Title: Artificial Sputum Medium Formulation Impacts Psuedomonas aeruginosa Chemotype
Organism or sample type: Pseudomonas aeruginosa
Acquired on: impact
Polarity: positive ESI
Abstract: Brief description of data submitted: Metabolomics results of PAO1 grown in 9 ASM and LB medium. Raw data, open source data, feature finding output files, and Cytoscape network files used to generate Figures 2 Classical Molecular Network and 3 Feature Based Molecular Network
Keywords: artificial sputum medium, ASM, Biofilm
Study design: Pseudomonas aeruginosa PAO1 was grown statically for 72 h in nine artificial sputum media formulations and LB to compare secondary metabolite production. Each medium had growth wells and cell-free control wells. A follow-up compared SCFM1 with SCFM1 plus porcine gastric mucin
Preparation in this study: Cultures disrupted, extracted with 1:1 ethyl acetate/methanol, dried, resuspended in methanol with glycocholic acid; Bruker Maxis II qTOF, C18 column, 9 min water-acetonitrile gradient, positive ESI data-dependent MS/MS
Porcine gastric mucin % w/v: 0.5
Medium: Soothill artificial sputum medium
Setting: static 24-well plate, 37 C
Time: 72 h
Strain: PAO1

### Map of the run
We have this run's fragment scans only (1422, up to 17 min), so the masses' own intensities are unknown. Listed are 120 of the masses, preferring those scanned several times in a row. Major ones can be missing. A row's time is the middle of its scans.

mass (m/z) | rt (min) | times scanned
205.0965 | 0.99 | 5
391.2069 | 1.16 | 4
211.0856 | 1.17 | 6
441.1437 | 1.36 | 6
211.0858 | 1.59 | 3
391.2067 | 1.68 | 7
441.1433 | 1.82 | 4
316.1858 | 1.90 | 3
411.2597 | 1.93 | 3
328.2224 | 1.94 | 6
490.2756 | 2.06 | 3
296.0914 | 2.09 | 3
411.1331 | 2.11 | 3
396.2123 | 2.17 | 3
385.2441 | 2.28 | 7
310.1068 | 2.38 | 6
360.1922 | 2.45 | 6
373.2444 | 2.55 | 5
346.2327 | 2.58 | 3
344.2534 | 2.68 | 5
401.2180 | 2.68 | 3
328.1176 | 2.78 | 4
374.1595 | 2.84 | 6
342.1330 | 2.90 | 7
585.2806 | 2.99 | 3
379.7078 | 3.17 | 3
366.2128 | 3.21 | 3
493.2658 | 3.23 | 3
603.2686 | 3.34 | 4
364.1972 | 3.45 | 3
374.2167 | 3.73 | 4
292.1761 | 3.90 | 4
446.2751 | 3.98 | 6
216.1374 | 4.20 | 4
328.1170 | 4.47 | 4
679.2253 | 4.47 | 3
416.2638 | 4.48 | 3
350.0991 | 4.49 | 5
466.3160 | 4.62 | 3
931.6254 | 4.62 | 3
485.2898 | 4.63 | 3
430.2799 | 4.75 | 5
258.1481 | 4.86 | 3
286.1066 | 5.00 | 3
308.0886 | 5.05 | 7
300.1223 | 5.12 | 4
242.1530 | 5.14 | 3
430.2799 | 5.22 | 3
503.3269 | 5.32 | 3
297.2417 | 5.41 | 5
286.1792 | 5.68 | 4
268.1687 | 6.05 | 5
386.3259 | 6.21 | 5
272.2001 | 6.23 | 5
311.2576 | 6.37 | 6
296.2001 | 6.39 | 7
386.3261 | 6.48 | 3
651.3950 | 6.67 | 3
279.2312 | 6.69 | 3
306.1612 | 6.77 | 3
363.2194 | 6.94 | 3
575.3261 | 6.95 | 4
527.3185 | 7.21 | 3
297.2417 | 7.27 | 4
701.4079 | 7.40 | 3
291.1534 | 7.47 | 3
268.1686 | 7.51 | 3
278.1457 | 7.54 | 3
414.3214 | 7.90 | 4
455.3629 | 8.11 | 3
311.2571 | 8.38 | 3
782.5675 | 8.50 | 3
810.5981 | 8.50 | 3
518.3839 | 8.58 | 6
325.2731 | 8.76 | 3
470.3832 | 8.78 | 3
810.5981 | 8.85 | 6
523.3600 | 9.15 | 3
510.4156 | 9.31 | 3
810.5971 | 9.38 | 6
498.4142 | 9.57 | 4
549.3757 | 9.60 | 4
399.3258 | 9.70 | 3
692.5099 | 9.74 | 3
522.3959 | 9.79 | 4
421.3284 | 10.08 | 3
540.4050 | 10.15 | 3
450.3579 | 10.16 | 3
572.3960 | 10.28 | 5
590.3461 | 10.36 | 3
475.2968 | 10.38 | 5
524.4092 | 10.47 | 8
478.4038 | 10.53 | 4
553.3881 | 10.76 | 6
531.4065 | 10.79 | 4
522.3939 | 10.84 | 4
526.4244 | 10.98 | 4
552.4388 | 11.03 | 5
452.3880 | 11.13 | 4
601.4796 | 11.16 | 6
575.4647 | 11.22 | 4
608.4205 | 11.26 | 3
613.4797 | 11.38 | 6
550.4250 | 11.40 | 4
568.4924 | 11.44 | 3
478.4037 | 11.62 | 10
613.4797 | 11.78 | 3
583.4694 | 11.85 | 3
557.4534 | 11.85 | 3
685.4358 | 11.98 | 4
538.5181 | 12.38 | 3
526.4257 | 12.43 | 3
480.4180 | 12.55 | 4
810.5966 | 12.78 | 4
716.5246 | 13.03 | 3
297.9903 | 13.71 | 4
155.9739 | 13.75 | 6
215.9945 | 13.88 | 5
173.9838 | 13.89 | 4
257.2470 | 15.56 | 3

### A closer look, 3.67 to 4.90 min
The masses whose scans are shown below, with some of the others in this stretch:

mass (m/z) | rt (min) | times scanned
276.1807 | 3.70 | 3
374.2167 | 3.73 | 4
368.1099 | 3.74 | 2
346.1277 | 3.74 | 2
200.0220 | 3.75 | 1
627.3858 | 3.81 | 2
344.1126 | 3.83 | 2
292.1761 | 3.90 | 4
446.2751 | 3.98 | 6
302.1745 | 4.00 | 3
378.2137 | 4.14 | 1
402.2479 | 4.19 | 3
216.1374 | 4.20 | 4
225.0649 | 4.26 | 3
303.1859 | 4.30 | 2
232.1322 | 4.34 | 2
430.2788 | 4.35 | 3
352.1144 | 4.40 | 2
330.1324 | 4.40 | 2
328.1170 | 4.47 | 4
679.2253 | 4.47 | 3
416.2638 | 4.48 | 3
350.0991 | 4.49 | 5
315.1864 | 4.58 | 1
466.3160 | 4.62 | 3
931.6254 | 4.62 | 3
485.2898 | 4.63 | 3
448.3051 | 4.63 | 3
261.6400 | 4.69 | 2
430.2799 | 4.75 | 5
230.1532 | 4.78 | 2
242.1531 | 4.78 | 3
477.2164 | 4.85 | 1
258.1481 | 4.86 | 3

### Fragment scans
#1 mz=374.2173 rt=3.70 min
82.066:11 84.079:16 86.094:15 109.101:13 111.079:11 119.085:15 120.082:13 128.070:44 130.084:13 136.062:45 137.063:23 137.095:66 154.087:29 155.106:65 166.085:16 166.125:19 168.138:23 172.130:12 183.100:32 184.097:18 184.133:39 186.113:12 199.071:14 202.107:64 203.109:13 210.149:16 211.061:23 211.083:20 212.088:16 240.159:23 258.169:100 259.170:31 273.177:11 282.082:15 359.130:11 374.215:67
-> Low-mass fragments fit 168.138 C10H18NO+, 155.106 C9H15O2+, 119.085 C9H11+, 109.101 C8H13+. No formula scored well. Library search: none.

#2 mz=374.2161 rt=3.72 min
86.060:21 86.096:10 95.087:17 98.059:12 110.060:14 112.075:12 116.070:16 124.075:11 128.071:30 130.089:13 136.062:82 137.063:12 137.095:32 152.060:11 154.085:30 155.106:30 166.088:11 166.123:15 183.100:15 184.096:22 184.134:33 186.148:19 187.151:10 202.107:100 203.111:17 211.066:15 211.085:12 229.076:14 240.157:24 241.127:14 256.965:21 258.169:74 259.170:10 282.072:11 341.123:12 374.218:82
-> Low-mass fragments fit 166.123 C10H16NO+, 128.071 C6H10NO2+, 116.070 C5H10NO2+, 110.060 C6H8NO+, 86.096 C5H12N+, 86.060 C4H8NO+. No formula scored well. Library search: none.

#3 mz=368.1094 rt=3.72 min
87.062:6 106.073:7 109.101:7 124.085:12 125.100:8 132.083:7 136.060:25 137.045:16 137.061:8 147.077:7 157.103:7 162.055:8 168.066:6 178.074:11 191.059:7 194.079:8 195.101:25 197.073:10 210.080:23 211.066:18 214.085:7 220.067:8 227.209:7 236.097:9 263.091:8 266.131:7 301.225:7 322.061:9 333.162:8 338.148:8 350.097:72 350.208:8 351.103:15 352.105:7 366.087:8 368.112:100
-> Ion formula probably C18H19NNaO6+. Confidence 0.54.
Fragment ions: 109.101 = C8H13+; 136.060 = C4H10NO4+; 137.045 = C4H9O5+; 162.055 = C9H8NO2+; 194.079 = C8H13NNaO3+; 195.101 = C11H15O3+; 214.085 = C13H12NO2+; 263.091 = C14H15O5+; 350.097 = C18H17NNaO5+ loss of H2O; 368.112 = C18H19NNaO6+ precursor

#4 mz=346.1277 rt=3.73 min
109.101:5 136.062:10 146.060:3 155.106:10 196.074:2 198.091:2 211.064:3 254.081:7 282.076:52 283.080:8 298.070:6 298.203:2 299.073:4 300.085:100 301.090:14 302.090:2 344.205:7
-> Ion C18H20NO6+, likely [M+H]+ of C18H19NO6; structure open. Confidence 0.83.
Fragment ions: 109.101 = C8H13+; 155.106 = C9H15O2+; 254.081 = C15H12NO3+ loss of C3H8O3; 282.076 = C16H12NO4+; 298.070 = C16H12NO5+; 300.085 = C16H14NO5+ loss of C2H6O

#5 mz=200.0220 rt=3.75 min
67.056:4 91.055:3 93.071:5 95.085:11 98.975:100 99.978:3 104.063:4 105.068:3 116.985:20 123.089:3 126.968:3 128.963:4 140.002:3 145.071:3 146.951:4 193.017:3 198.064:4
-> Reads as inorganic or metal-containing ion. Confidence 0.80.

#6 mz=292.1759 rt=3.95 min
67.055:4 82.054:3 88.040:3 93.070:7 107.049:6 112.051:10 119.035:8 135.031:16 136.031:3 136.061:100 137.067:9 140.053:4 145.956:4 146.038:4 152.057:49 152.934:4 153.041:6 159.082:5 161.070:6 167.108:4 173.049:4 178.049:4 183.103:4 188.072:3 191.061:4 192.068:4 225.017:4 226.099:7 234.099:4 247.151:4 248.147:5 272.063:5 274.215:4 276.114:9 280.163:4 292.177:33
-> No formula scored well. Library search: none.

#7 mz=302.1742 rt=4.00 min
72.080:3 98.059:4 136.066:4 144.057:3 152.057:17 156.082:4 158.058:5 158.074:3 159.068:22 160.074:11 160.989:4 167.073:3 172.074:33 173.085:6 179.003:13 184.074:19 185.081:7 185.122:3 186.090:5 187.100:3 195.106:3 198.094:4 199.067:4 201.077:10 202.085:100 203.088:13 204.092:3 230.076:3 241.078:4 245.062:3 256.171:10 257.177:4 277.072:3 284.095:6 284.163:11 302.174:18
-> Ion formula C18H24NO3+; adduct and structure open. A better scan would help confirm this. Confidence 0.91.
Fragment ions: 159.068 = C10H9NO+•; 186.090 = C12H12NO+; 201.077 = C12H11NO2+•; 202.085 = C12H12NO2+; 284.163 = C18H22NO2+ loss of H2O; 302.174 = C18H24NO3+ precursor

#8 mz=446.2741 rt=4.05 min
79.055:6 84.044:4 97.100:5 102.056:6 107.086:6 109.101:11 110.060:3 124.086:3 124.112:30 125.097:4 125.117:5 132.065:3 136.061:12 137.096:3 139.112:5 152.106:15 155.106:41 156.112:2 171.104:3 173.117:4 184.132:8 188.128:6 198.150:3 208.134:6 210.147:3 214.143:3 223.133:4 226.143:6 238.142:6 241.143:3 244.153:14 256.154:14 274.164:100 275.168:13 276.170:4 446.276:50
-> Low-mass fragments fit 124.112 C8H14N+, 109.101 C8H13+. No formula scored well. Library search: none.

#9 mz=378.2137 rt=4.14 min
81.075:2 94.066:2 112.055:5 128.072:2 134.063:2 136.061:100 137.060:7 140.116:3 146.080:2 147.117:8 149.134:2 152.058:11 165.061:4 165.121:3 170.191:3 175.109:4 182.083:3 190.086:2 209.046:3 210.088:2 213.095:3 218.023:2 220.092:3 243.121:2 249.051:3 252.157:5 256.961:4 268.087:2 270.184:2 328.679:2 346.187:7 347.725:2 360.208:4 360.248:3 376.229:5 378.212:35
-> Low-mass fragments fit 147.117 C11H15+, 137.060 C8H9O2+. No formula scored well. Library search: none.

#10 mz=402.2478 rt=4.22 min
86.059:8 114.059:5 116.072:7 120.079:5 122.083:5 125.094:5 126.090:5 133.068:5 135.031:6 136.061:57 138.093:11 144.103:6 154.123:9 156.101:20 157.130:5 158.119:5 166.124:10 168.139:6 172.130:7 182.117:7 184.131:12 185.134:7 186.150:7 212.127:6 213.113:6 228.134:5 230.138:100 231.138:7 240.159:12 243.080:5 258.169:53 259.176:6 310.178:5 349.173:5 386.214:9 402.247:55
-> Low-mass fragments fit 168.139 C10H18NO+, 154.123 C9H16NO+, 86.059 C4H8NO+. No formula scored well. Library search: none.

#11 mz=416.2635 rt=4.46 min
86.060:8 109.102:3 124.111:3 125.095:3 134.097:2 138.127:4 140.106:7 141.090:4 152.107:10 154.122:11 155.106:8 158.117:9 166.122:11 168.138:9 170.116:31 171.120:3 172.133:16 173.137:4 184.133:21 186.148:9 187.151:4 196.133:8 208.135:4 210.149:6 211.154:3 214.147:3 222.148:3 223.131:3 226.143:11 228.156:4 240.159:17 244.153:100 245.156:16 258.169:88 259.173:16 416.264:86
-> Formula candidates: C21H38NO7+, score 0.75. If C21H38NO7+: assigned product ions: 258.169 C13H24NO4+, 244.153 C12H22NO4+, 240.159 C13H22NO3+, 226.143 C12H20NO3+, 210.149 C12H20NO2+, 196.133 C11H18NO2+, 186.148 C10H20NO2+, 184.133 C10H18NO2+, 172.133 C9H18NO2+, 170.116 C9H16NO2+, 168.138 C10H18NO+, 166.122 C10H16NO+, 158.117 C8H16NO2+, 155.106 C9H15O2+, 154.122 C9H16NO+, 152.107 C9H14NO+, 141.090 C8H13O2+. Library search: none.

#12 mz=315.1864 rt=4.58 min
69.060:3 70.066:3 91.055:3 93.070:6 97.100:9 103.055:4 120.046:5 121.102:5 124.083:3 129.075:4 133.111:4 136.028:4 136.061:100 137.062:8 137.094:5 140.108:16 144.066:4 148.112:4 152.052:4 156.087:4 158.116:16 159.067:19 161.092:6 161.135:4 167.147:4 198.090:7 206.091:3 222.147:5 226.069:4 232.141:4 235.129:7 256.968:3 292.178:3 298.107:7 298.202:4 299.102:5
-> Low-mass fragments fit 97.100 C7H13+, 93.070 C7H9+. No formula scored well. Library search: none.

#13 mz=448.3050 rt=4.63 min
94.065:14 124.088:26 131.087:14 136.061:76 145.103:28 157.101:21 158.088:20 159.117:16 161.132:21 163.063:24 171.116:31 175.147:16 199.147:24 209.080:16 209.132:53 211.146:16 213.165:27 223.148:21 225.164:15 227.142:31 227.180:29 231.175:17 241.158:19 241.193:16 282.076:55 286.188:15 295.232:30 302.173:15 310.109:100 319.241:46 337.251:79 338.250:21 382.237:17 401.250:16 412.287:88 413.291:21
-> Ion formula C26H42NO5+; adduct and structure open.

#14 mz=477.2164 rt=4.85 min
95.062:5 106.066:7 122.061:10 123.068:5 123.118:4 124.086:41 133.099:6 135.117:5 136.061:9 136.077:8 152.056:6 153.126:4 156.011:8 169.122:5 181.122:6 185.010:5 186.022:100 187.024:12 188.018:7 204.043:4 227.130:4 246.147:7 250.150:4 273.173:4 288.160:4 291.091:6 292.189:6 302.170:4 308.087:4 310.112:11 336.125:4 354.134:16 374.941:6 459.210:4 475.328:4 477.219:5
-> Low-mass fragments fit 135.117 C10H15+, 124.086 C6H10N3+, 122.061 C7H8NO+. No formula scored well. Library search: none.

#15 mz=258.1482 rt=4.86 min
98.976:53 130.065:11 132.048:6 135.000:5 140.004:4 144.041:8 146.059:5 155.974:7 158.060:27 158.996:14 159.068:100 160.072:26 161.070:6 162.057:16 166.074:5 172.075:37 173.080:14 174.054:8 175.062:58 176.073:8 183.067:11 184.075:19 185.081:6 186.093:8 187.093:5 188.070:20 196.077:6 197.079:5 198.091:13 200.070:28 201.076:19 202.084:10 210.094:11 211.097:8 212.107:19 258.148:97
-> Ion C16H20NO2+, likely [M+H]+ of C16H19NO2; structure open. Confidence 0.95. Likely class: Quinolines and derivatives.
Fragment ions: 130.065 = C9H8N+; 146.059 = C9H8NO+; 158.060 = C10H8NO+; 159.068 = C10H9NO+•; 172.075 = C11H10NO+ loss of C5H10O; 174.054 = C10H8NO2+ loss of C6H12; 175.062 = C10H9NO2+•; 183.067 = C12H9NO+•; 184.075 = C12H10NO+ loss of C4H10O; 188.070 = C11H10NO2+ loss of C5H10; 198.091 = C13H12NO+ loss of C3H8O; 200.070 = C12H10NO2+ loss of C4H10; 212.107 = C14H14NO+ loss of C2H6O; 258.148 = C16H20NO2+ precursor

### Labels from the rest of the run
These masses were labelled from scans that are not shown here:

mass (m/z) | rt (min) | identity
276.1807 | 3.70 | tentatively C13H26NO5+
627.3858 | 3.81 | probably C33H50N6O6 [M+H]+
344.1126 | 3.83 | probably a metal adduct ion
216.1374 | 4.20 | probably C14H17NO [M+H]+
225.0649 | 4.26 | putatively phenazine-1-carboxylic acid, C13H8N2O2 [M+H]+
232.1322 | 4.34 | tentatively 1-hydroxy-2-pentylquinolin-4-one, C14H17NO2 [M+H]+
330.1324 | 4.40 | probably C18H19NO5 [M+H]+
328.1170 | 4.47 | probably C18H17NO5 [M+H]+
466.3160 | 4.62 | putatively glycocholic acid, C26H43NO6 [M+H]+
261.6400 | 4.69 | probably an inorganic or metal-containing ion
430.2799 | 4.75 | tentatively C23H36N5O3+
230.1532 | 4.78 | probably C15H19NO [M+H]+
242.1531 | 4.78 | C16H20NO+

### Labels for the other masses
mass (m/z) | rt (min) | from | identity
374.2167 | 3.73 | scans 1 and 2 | no label
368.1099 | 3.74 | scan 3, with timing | probably [M+Na]+ of the molecule that gives 346.1277 (C18H19NO6)
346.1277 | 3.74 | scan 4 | probably C18H19NO6 [M+H]+
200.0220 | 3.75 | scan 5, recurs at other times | probably an inorganic or metal-containing ion (perhaps background, or a peak's tail)
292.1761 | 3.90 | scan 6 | no label
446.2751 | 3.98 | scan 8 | no label
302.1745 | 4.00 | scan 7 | probably C18H24NO3+
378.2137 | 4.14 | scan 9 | no label
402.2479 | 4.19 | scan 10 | no label
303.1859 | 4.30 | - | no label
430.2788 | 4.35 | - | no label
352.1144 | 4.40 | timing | probably [M+Na]+ of the molecule that gives 330.1324 (C18H19NO5)
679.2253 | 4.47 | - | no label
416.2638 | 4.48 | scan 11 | no label
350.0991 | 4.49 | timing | probably [M+Na]+ of the molecule that gives 328.1170 (C18H17NO5)
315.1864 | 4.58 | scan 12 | no label
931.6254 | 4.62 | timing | probably [2M+H]+ of the molecule that gives 466.3160 (putatively glycocholic acid)
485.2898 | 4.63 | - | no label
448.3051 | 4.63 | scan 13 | probably C26H42NO5+
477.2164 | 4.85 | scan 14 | no label
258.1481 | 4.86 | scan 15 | probably C16H19NO2 [M+H]+

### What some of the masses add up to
- At 3.74 min, 2 masses probably come from one molecule, C18H19NO6: 346.1277 [M+H]+ and 368.1099 [M+Na]+.
- At 4.40 min, 2 masses probably come from one molecule, C18H19NO5: 330.1324 [M+H]+ and 352.1144 [M+Na]+.
- At 4.47 min, 2 masses probably come from one molecule, C18H17NO5: 328.1170 [M+H]+ and 350.0991 [M+Na]+.
- At 4.62 min, 2 masses probably come from one molecule, putatively glycocholic acid (C26H43NO6): 466.3160 [M+H]+ and 931.6254 [2M+H]+.